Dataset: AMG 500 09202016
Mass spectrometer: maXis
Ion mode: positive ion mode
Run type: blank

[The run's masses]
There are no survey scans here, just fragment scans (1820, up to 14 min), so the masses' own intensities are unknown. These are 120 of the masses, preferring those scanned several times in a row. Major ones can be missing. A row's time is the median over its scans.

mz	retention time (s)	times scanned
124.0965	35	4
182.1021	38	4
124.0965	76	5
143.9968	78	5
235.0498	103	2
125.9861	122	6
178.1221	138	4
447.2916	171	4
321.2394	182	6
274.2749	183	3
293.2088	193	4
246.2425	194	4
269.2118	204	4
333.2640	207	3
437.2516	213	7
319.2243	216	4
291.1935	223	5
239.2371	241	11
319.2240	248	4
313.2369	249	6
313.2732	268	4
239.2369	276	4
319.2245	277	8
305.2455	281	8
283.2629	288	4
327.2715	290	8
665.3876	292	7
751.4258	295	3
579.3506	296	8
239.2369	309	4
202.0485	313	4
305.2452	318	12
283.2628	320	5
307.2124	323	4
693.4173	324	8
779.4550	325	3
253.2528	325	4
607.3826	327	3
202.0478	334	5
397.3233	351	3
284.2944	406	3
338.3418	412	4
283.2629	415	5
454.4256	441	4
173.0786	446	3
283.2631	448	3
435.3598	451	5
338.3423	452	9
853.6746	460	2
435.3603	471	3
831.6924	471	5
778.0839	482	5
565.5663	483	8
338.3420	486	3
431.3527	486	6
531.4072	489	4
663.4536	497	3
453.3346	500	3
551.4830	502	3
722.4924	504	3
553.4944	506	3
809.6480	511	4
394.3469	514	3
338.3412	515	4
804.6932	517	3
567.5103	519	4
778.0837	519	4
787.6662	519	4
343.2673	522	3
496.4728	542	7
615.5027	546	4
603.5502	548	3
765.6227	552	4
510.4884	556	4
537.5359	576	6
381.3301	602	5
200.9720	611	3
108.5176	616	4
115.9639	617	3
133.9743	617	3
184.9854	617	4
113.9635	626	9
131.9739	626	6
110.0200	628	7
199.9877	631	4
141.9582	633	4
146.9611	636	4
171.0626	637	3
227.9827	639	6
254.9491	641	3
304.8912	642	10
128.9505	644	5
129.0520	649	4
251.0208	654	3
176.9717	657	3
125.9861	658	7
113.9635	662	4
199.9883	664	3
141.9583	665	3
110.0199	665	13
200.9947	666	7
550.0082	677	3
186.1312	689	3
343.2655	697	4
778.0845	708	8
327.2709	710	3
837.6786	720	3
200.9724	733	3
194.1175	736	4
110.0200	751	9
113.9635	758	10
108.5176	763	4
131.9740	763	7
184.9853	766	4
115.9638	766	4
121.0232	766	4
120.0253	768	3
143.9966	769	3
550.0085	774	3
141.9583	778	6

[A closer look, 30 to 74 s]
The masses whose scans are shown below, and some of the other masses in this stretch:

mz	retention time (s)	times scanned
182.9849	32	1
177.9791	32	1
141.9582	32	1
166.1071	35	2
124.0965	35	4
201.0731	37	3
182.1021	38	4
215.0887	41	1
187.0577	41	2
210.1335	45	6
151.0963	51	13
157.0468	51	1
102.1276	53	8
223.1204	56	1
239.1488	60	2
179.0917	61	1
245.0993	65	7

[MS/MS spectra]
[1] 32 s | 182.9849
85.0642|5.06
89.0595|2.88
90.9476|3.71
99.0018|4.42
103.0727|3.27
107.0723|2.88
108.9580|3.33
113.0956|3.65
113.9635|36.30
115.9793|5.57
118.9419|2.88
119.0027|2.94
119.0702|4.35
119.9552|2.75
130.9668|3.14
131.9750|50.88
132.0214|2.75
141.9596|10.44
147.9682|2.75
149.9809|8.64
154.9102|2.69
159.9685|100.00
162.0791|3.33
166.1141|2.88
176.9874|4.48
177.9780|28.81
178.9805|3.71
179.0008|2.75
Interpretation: Reads as inorganic or metal-containing ion.

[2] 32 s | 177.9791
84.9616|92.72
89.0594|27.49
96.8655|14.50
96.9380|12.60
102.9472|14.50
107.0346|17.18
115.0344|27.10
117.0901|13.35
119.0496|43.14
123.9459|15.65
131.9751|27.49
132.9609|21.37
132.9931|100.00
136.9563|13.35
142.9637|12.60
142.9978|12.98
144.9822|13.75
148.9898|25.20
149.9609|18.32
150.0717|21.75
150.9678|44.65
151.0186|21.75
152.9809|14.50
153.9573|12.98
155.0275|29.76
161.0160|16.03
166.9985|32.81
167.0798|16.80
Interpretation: Losses from the precursor: HCN to 150.9678, C2H5NO2 to 102.9472.

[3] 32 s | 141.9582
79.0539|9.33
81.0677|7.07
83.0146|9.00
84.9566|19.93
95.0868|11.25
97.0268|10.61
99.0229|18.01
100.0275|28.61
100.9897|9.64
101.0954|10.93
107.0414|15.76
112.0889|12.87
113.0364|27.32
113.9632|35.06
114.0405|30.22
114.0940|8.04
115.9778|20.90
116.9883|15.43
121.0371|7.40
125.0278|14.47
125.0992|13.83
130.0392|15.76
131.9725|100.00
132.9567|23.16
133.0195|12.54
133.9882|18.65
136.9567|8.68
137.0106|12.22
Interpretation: Losses from the precursor: CO to 113.9632.

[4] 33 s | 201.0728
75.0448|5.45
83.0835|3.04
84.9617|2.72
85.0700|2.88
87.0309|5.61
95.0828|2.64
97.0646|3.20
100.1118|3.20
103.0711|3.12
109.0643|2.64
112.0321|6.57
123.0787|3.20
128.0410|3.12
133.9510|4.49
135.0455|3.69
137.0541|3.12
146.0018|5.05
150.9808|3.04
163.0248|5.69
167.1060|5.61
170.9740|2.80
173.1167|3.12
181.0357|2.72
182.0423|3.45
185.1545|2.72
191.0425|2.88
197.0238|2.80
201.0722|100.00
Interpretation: Reads as inorganic or metal-containing ion. A better scan would help confirm this.

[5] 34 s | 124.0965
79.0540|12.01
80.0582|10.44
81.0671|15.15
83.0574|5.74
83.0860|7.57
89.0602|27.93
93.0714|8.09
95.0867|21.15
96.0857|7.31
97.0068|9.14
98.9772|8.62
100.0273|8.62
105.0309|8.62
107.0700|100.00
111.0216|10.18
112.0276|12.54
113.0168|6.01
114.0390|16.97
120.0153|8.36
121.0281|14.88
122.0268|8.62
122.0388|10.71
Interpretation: Assigned ions: 107.0700 C4H11O3+, 89.0602 C4H9O2+. Tentative composition C4H14NO3+.

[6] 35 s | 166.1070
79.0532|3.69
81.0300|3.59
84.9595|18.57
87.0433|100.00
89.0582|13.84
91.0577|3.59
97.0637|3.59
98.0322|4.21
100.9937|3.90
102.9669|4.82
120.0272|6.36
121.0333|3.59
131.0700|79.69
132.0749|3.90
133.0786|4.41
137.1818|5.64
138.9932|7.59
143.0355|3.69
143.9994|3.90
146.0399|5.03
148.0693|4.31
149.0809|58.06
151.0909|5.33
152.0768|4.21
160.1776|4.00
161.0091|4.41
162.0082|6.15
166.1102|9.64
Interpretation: Candidate ion formulas, none certain: C6H16NO4+, score 0.91. Under C6H16NO4+: assigned product ions: 149.0809 C6H13O4+, 131.0700 C6H11O3+, 87.0433 C4H7O2+. Losses from the precursor: NH3 to 149.0809, H2O + NH3 to 131.0700.

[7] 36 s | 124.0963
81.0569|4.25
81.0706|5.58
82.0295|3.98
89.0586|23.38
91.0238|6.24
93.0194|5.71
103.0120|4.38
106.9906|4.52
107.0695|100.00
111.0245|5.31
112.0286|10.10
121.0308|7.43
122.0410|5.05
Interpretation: Assigned product ions: 107.0695 C4H11O3+, 89.0586 C4H9O2+. C4H14NO3+; most likely C4H10O3 as [M+NH4]+. No structure assigned.
Structure candidates for C4H10O3 [M+NH4]+, most likely first:
- Diethylene glycol, OCCOCCO 0.36
- other 0.64

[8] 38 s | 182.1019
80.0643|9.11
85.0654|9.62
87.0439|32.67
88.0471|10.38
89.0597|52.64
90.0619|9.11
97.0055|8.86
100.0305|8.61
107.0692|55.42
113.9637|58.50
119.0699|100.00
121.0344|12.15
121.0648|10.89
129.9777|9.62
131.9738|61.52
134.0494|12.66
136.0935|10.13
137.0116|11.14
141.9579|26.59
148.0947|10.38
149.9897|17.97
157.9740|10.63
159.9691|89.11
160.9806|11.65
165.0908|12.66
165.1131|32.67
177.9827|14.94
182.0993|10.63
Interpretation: Tentative composition C6H16NO5+. A better scan would help confirm this. Much of the strong signal is not assigned to this ion.

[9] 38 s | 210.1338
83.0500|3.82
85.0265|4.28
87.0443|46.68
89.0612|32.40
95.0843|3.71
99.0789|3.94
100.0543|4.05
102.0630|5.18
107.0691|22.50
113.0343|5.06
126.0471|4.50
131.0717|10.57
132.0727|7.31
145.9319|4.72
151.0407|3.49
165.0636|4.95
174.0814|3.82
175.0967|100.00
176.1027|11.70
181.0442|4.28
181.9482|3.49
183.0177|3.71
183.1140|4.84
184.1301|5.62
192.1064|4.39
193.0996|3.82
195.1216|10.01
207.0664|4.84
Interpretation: Tentative composition C8H20NO5+. The call may need more than this one scan.
Structure candidates for C8H16O5 [M+NH4]+, most likely first:
- 2-[2-[2-(2-hydroxyethoxy)ethoxy]ethoxy]acetaldehyde, O=CCOCCOCCOCCO 0.12
- 1,4,7,10-tetraoxacyclododecan-2-ol, OC1COCCOCCOCCO1 0.04
- 2-[2-(2-hydroxyethoxy)ethoxy]ethyl acetate, CC(=O)OCCOCCOCCO 0.04
- other 0.80

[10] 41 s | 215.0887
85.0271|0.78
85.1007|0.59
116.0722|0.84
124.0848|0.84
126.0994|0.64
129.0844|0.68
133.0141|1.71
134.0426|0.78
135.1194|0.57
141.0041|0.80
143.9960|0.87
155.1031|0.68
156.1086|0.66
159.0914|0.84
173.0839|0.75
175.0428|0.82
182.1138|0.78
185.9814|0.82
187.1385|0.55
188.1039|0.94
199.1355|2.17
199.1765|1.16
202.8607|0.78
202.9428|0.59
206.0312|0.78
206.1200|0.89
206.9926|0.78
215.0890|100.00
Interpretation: Tentative composition C8H16NaO5+. Another ion of the same compound would help confirm this.

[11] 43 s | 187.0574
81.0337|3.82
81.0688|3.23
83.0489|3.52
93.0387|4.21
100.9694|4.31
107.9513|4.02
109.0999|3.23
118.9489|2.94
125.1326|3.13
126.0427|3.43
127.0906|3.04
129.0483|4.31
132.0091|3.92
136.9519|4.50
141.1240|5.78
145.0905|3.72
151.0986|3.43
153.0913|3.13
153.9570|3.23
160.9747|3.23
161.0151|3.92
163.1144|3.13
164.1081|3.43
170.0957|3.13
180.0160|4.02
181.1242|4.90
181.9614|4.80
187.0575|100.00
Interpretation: Tentative composition C6H12NaO5+. Another ion of the same compound would help confirm this.

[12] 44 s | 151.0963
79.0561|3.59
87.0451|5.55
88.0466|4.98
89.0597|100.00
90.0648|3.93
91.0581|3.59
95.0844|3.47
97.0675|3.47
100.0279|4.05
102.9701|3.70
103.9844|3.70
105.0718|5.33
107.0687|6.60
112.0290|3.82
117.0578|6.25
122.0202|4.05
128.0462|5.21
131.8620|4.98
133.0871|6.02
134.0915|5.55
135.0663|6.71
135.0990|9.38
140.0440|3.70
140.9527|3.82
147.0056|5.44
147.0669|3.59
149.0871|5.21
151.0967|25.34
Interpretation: C6H15O4+; most likely C6H14O4 as [M+H]+. No structure assigned.
Structure candidates for C6H14O4 [M+H]+, most likely first:
- Triethylene glycol, OCCOCCOCCO 0.46
- other 0.54

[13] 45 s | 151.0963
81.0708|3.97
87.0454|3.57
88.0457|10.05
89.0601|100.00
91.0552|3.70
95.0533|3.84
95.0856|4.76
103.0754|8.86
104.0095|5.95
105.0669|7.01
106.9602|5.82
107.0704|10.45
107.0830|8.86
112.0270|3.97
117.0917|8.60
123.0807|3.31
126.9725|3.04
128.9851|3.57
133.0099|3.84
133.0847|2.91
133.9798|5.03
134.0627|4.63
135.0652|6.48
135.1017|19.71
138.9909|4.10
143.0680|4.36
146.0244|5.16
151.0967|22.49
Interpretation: Assigned product ions: 107.0704 C4H11O3+, 89.0601 C4H9O2+. C6H15O4+; most likely C6H14O4 as [M+H]+. No structure assigned.
Structure candidates for C6H14O4 [M+H]+, most likely first:
- Triethylene glycol, OCCOCCOCCO 0.49
- other 0.51

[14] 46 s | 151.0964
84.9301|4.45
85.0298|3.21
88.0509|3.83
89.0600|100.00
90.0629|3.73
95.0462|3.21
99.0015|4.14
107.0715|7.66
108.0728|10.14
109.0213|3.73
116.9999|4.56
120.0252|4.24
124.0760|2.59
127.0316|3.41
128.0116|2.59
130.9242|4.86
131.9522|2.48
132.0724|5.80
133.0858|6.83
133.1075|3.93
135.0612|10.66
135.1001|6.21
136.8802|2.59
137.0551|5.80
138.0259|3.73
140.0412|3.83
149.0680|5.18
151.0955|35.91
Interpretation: Fragment formulas: 133.0858 C6H13O3+, 89.0600 C4H9O2+. C6H15O4+; most likely C6H14O4 as [M+H]+. No structure assigned.
Structure candidates for C6H14O4 [M+H]+, most likely first:
- Triethylene glycol, OCCOCCOCCO 0.46
- other 0.54

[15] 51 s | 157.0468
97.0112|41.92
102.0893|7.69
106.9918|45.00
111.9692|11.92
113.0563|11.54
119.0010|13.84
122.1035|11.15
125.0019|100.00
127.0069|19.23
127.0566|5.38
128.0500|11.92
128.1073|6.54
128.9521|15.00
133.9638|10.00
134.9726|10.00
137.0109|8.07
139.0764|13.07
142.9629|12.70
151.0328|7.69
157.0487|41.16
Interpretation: Losses from the precursor: CO2 to 113.0563.

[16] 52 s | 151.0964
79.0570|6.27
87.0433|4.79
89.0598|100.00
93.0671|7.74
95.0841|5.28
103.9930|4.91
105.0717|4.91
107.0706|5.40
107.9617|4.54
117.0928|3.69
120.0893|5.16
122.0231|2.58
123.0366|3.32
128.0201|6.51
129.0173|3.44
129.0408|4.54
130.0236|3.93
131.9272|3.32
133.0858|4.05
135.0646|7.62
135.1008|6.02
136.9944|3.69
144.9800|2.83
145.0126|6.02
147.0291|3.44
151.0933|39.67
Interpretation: Peaks explained: 135.0646 C5H11O4+, 133.0858 C6H13O3+, 107.0706 C4H11O3+, 89.0598 C4H9O2+, 87.0433 C4H7O2+. C6H15O4+; most likely C6H14O4 as [M+H]+. No structure assigned. Class: Organooxygen compounds.
Structure candidates for C6H14O4 [M+H]+, most likely first:
- Triethylene glycol, OCCOCCOCCO 0.46
- other 0.54

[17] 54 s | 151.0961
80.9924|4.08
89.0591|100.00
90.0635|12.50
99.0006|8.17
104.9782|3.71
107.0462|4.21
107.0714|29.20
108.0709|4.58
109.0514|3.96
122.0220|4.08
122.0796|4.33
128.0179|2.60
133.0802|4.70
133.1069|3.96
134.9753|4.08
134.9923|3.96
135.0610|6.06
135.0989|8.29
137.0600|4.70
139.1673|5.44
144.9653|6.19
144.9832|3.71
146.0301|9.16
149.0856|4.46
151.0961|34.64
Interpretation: C6H15O4+; most likely C6H14O4 as [M+H]+. No structure assigned.
Structure candidates for C6H14O4 [M+H]+, most likely first:
- Triethylene glycol, OCCOCCOCCO 0.31
- other 0.69

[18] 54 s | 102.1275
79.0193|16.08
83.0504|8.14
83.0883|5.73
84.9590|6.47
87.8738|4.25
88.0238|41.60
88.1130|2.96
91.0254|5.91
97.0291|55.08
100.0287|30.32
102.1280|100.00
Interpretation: Tentative composition C6H16N+. A better scan would help confirm this. Much of the strong signal is not assigned to this ion.

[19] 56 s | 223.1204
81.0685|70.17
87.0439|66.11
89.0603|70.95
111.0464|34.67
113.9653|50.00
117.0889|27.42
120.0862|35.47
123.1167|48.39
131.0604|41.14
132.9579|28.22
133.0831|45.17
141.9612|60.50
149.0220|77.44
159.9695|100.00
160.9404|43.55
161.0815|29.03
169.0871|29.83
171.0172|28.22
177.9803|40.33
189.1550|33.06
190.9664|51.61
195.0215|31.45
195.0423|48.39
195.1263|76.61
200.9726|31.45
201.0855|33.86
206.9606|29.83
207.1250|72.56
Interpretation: Losses from the precursor: CO to 195.1263. Fragments with one fitting formula: 89.0603 C4H9O2+, 87.0439 C4H7O2+.

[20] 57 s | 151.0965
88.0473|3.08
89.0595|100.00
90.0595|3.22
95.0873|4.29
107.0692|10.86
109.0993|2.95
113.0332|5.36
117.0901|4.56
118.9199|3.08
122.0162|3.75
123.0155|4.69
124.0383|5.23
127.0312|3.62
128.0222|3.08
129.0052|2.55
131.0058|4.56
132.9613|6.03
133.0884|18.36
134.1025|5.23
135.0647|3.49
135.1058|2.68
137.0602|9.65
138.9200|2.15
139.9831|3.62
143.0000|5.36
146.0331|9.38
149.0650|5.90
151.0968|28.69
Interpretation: Peaks explained: 107.0692 C4H11O3+, 89.0595 C4H9O2+. C6H15O4+; most likely C6H14O4 as [M+H]+. No structure assigned.
Structure candidates for C6H14O4 [M+H]+, most likely first:
- Triethylene glycol, OCCOCCOCCO 0.46
- other 0.54

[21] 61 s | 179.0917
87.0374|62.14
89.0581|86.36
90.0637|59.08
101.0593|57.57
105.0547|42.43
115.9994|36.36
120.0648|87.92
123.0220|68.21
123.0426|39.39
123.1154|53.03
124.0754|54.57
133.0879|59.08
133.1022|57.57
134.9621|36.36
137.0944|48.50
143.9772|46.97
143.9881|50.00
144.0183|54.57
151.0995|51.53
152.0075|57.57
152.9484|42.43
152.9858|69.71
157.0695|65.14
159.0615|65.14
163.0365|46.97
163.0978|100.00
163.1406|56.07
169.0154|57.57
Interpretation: Fragments: 105.0547 C4H9O3+, 101.0593 C5H9O2+. Tentative composition C7H15O5+. Much of the strong signal is not assigned to this ion.

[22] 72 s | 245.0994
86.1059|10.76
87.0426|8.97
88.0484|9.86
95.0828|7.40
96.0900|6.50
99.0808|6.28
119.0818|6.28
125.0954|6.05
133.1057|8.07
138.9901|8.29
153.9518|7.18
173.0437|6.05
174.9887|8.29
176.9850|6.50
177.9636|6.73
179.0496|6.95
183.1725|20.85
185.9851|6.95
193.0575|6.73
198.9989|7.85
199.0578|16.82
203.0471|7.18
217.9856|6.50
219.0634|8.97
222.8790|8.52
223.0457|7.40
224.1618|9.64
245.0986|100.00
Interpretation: Losses from the precursor: C2H6O to 199.0578. Fragments with one fitting formula: 99.0808 C6H11O+.

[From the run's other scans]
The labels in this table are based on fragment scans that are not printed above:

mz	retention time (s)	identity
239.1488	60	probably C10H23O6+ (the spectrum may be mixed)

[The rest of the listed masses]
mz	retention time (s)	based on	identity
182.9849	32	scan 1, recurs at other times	probably an inorganic or metal-containing ion (perhaps background, or a peak's tail)
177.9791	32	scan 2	unknown
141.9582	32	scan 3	unknown
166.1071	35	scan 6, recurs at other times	unknown (perhaps background, or a peak's tail)
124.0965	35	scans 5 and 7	probably C4H10O3 [M+NH4]+
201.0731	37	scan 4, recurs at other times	probably an inorganic or metal-containing ion (perhaps background, or a peak's tail)
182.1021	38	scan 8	tentatively C6H16NO5+ (the spectrum may be mixed)
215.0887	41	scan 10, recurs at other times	tentatively C8H16NaO5+ (perhaps background, or a peak's tail)
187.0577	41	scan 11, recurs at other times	tentatively C6H12NaO5+ (perhaps background, or a peak's tail)
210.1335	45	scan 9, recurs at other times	tentatively C8H20NO5+ (perhaps background, or a peak's tail)
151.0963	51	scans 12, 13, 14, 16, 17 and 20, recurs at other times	probably C6H14O4 [M+H]+ (perhaps background, or a peak's tail)
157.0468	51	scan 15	unknown
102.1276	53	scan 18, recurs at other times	tentatively C6H16N+ (the spectrum may be mixed) (perhaps background, or a peak's tail)
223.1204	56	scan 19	unknown
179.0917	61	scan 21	tentatively C7H15O5+ (the spectrum may be mixed)
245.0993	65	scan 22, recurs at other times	unknown (perhaps background, or a peak's tail)